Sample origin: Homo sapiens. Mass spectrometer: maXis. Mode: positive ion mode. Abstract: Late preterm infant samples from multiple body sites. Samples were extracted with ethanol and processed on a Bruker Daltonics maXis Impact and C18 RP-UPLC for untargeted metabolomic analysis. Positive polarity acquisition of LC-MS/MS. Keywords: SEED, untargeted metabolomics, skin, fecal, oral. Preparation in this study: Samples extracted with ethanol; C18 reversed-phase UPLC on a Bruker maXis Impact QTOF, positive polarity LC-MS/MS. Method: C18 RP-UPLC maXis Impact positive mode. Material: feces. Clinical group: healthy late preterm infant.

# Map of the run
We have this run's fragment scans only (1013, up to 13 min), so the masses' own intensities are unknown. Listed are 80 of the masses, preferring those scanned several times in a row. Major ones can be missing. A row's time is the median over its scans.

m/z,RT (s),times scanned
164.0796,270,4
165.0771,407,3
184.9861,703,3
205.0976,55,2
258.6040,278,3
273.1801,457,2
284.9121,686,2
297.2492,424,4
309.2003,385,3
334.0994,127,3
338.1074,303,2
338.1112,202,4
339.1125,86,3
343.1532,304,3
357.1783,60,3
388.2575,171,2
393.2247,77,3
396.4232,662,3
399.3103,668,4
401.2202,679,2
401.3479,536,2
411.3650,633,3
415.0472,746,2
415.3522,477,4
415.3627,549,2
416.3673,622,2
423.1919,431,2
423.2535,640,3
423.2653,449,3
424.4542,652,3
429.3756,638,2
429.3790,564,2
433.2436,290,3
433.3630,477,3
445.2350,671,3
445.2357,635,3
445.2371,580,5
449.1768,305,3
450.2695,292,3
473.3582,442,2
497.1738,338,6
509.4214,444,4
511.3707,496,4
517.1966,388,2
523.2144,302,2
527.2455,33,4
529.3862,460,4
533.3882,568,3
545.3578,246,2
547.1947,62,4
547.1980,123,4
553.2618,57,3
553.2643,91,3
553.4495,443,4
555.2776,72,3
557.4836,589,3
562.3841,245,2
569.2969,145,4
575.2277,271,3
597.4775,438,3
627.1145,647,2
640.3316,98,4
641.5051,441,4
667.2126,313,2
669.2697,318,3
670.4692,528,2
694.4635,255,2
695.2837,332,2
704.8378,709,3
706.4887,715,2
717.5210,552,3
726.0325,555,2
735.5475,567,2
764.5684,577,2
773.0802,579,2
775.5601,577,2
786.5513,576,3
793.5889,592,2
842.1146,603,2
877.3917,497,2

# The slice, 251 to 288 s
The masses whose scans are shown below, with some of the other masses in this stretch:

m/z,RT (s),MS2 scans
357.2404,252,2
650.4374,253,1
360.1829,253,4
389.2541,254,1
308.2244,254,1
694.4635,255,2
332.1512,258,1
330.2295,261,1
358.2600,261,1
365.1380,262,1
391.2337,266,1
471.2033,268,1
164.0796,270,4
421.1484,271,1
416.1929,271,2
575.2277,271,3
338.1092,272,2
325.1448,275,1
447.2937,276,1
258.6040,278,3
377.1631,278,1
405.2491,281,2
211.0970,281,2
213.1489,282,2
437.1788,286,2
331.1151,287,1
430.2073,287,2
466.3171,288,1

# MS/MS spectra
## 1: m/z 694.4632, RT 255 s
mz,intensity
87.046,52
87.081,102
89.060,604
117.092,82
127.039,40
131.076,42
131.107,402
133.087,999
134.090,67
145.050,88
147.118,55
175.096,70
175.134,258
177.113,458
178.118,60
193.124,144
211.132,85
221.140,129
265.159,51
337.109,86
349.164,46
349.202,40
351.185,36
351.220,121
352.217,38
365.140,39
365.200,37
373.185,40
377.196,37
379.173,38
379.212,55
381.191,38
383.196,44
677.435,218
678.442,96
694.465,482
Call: Best ion formula, uncertain: C31H68NO15+. (p = 0.54).
Ranked candidates for C31H64O15 [M+NH4]+:
0.25 CCCOCCOCCOCCOCCOCCOCCOCCOCCOCCOCCOCCOCCOCCOCCO
0.75 none of these
Peak assignments:
m/z 694.465 precursor
m/z 677.435 C31H65O15+ (NH3 lost)
m/z 351.220 C20H31O5+
m/z 349.202 C20H29O5+
m/z 265.159 C19H21O+
m/z 221.140 C10H21O5+
m/z 211.132 C12H19O3+
m/z 193.124 C12H17O2+
m/z 177.113 C8H17O4+
m/z 175.134 C9H19O3+
m/z 175.096 C8H15O4+
m/z 147.118 C11H15+
m/z 145.050 C6H9O4+
m/z 133.087 C6H13O3+
m/z 131.107 C7H15O2+
m/z 127.039 C6H7O3+
m/z 117.092 C6H13O2+
m/z 89.060 C4H9O2+
m/z 87.081 C5H11O+
m/z 87.046 C4H7O2+

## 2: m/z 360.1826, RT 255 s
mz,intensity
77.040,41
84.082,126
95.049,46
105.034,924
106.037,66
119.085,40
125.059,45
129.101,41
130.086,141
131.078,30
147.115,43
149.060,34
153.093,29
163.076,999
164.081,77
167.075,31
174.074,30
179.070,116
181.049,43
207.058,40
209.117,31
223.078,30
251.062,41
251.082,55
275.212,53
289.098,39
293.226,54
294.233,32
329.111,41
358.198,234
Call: Tentatively Di(propylene glycol) dibenzoate, CC(COCC(C)OC(=O)c1ccccc1)OC(=O)c1ccccc1 (C20H22O5, [M+NH4]+). (p = 0.59).
Ranked candidates for C20H22O5 [M+NH4]+:
0.59 Di(propylene glycol) dibenzoate, CC(COCC(C)OC(=O)c1ccccc1)OC(=O)c1ccccc1
0.14 2-(2-benzoyloxypropoxy)propyl benzoate, CC(COC(=O)c1ccccc1)OCC(C)OC(=O)c1ccccc1
0.06 2-(1-benzoyloxypropan-2-yloxy)propyl benzoate, CC(COC(=O)c1ccccc1)OC(C)COC(=O)c1ccccc1
0.04 3-(3-benzoyloxypropoxy)propyl benzoate, O=C(OCCCOCCCOC(=O)c1ccccc1)c1ccccc1
0.17 none of these
Peak assignments:
m/z 181.049 C9H9O4+
m/z 179.070 C10H11O3+
m/z 163.076 C10H11O2+
m/z 125.059 C7H9O2+
m/z 105.034 C7H5O+
m/z 95.049 C6H7O+
m/z 77.040 C6H5+

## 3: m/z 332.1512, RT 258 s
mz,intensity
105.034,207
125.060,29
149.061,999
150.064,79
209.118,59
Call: Likely Diethylene glycol dibenzoate, O=C(OCCOCCOC(=O)c1ccccc1)c1ccccc1 (C18H18O5, [M+NH4]+). A better scan would help confirm this. (p = 0.76).
Ranked candidates for C18H18O5 [M+NH4]+:
0.76 Diethylene glycol dibenzoate, O=C(OCCOCCOC(=O)c1ccccc1)c1ccccc1
0.24 none of these
Peak assignments:
m/z 209.118 C12H17O3+
m/z 149.061 C9H9O2+ (*CCOC(=O)c1ccccc1)
m/z 105.034 C7H5O+ benzoyl

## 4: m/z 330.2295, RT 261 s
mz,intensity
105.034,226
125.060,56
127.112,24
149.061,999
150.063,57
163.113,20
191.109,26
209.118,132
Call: Best ion formula, uncertain: C17H32NO5+. A better scan would help confirm this. (p = 0.71).
Peak assignments:
m/z 149.061 C9H9O2+
m/z 125.060 C7H9O2+
m/z 105.034 C7H5O+

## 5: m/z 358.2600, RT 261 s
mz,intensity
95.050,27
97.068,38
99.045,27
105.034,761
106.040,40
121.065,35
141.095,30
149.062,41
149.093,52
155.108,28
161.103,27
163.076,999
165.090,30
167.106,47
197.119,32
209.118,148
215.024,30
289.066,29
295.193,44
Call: Best ion formula, uncertain: C19H36NO5+. A better scan would help confirm this. (p = 0.90).
Peak assignments:
m/z 295.193 C17H27O4+
m/z 167.106 C10H15O2+
m/z 163.076 C10H11O2+
m/z 149.062 C9H9O2+
m/z 105.034 C7H5O+

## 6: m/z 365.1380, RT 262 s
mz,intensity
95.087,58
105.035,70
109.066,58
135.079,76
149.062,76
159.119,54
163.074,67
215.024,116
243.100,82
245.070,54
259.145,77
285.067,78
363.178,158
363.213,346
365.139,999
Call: Best ion formula, uncertain: C20H22NaO5+. A better scan would help confirm this.

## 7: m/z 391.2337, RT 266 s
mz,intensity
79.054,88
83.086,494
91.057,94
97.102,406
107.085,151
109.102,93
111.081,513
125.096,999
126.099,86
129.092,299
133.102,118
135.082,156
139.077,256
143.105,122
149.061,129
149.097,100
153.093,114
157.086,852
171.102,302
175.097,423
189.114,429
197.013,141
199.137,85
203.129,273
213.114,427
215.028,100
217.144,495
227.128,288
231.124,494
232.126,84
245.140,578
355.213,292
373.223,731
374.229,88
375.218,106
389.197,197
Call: Best ion formula, uncertain: C19H35O8+.
Peak assignments:
m/z 373.223 C19H33O7+ (H2O lost)
m/z 355.213 C19H31O6+ (2 H2O lost)
m/z 245.140 C12H21O5+
m/z 231.124 C11H19O5+
m/z 227.128 C12H19O4+
m/z 217.144 C11H21O4+
m/z 213.114 C11H17O4+
m/z 203.129 C10H19O4+
m/z 189.114 C9H17O4+
m/z 175.097 C8H15O4+
m/z 171.102 C9H15O3+
m/z 157.086 C8H13O3+
m/z 153.093 C9H13O2+
m/z 149.097 C10H13O+
m/z 149.061 C9H9O2+
m/z 139.077 C8H11O2+
m/z 135.082 C9H11O+
m/z 133.102 C10H13+
m/z 129.092 C7H13O2+
m/z 125.096 C8H13O+
m/z 111.081 C7H11O+
m/z 109.102 C8H13+
m/z 107.085 C8H11+
m/z 97.102 C7H13+
m/z 91.057 C7H7+
m/z 83.086 C6H11+
m/z 79.054 C6H7+

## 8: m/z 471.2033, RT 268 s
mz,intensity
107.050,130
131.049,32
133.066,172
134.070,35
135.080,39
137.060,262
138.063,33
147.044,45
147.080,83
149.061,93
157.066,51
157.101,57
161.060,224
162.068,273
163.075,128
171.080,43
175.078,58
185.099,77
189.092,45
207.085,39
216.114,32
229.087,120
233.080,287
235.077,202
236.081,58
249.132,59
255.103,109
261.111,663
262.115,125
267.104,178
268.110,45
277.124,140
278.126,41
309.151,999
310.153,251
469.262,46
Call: Likely formula C24H32O8 ([M+Na]+, ion C24H32NaO8+). A better scan would help confirm this. (p = 0.72).
Peak assignments:
m/z 277.124 C17H18NaO2+
m/z 267.104 C17H15O3+
m/z 249.132 C11H21O6+
m/z 189.092 C12H13O2+
m/z 185.099 C13H13O+
m/z 175.078 C11H11O2+
m/z 161.060 C10H9O2+
m/z 157.066 C11H9O+
m/z 149.061 C9H9O2+
m/z 137.060 C8H9O2+
m/z 133.066 C9H9O+
m/z 107.050 C7H7O+

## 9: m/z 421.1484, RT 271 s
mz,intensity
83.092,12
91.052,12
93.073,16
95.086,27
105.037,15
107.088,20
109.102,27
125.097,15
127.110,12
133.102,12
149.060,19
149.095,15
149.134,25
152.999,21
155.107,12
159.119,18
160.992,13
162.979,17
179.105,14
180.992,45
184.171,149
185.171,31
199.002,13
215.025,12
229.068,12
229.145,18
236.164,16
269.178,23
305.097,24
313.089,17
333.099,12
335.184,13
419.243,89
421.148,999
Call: Best ion formula, uncertain: C19H26NaO9+. A better scan would help confirm this.

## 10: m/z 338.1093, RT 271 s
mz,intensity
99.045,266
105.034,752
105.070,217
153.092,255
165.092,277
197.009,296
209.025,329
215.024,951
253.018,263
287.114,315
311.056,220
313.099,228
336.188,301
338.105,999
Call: Best ion formula, uncertain: C18H18NaO5+. The selected precursor is its M+1 isotope peak.

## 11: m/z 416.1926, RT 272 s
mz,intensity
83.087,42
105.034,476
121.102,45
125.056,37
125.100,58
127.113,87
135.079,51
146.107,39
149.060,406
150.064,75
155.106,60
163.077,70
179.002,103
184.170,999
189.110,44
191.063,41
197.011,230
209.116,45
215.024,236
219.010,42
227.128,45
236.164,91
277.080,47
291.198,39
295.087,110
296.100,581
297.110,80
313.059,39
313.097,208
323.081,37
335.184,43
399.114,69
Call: Best ion formula, uncertain: C19H30NO9+. A better scan would help confirm this. (p = 0.67).
Peak assignments:
m/z 296.100 C10H18NO9+
m/z 236.164 C14H22NO2+
m/z 227.128 C12H19O4+
m/z 209.116 C12H17O3+
m/z 184.170 C11H22NO+
m/z 163.077 C10H11O2+
m/z 155.106 C9H15O2+
m/z 149.060 C9H9O2+
m/z 135.079 C9H11O+
m/z 127.113 C8H15O+
m/z 121.102 C9H13+
m/z 105.034 C7H5O+
m/z 83.087 C6H11+

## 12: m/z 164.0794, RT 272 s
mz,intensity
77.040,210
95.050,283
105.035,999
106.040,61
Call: The ion is C10H11O2+. The selected precursor is its M+1 isotope peak. (p = 0.97)

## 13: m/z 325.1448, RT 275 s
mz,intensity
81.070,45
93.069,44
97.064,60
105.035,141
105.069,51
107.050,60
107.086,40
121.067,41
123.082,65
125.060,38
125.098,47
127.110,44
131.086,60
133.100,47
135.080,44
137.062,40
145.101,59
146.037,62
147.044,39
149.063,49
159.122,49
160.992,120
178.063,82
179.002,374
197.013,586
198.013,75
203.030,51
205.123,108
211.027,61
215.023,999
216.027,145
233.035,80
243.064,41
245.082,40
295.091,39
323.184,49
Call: Likely metal adduct ion. (p = 0.54)

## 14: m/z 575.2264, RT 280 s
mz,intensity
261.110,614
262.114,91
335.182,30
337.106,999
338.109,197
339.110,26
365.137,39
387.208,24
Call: Best ion formula, uncertain: C31H36NaO9+. (p = 0.60).
Peak assignments:
m/z 261.110 C13H18NaO4+

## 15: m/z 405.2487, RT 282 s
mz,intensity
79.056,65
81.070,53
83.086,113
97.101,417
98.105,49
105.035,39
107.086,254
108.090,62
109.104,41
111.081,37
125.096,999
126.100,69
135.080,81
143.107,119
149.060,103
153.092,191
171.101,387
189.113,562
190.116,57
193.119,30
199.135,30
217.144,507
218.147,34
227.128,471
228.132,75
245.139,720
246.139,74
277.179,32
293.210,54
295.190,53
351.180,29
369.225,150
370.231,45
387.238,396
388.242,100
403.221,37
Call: Best ion formula, uncertain: C20H37O8+.
Peak assignments:
m/z 387.238 C20H35O7+ (H2O lost)
m/z 295.190 C17H27O4+
m/z 293.210 C18H29O3+
m/z 245.139 C12H21O5+
m/z 227.128 C12H19O4+
m/z 217.144 C11H21O4+
m/z 189.113 C9H17O4+
m/z 171.101 C9H15O3+
m/z 153.092 C9H13O2+
m/z 149.060 C9H9O2+
m/z 143.107 C8H15O2+
m/z 135.080 C9H11O+
m/z 125.096 C8H13O+
m/z 107.086 C8H11+
m/z 97.101 C7H13+
m/z 83.086 C6H11+
m/z 81.070 C6H9+
m/z 79.056 C6H7+

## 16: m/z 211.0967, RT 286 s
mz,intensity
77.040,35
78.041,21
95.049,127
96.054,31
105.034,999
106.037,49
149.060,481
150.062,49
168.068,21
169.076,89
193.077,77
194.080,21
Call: Likely 2-(2-Hydroxyethoxy)ethyl benzoate, O=C(OCCOCCO)c1ccccc1 (C11H14O4, [M+H]+). (p = 0.74). Class: Benzene and substituted derivatives.
Ranked candidates for C11H14O4 [M+H]+:
0.74 2-(2-Hydroxyethoxy)ethyl benzoate, O=C(OCCOCCO)c1ccccc1
0.26 none of these
Peak assignments:
m/z 149.060 C9H9O2+ (*CCOC(=O)c1ccccc1)
m/z 105.034 C7H5O+ benzoyl
m/z 95.049 C6H7O+

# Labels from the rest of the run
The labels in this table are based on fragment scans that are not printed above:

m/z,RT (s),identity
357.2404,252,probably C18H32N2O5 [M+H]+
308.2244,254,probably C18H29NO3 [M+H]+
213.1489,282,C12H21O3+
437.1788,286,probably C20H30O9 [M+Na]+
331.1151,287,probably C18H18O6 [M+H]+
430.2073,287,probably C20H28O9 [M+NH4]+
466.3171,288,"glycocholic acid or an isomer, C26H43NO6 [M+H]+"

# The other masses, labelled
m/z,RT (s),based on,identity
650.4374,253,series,"likely a PEG-type polymer or detergent, one of a series 44.026 Da apart in neutral mass"
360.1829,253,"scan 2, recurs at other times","tentatively Di(propylene glycol) dibenzoate, C20H22O5 [M+NH4]+, usually a lab contaminant (perhaps background, or a peak's tail)"
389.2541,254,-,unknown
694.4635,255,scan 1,"tentatively C31H68NO15+, in a PEG-type series, so probably a contaminant"
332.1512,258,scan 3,"likely Diethylene glycol dibenzoate, C18H18O5 [M+NH4]+, usually a lab contaminant"
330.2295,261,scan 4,tentatively C17H32NO5+
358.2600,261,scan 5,tentatively C19H36NO5+
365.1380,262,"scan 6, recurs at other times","tentatively C20H22NaO5+ (perhaps background, or a peak's tail)"
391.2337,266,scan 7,tentatively C19H35O8+
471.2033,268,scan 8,probably C24H32O8 [M+Na]+
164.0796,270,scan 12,perhaps an isotope peak of C10H11O2+
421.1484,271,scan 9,tentatively C19H26NaO9+
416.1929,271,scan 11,tentatively C19H30NO9+
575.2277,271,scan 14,tentatively C31H36NaO9+
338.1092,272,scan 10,perhaps an isotope peak of C18H18NaO5+
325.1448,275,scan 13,probably a metal adduct ion
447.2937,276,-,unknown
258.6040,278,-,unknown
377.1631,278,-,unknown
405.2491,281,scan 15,tentatively C20H37O8+
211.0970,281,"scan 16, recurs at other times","likely 2-(2-Hydroxyethoxy)ethyl benzoate, C11H14O4 [M+H]+, usually a lab contaminant (perhaps background, or a peak's tail)"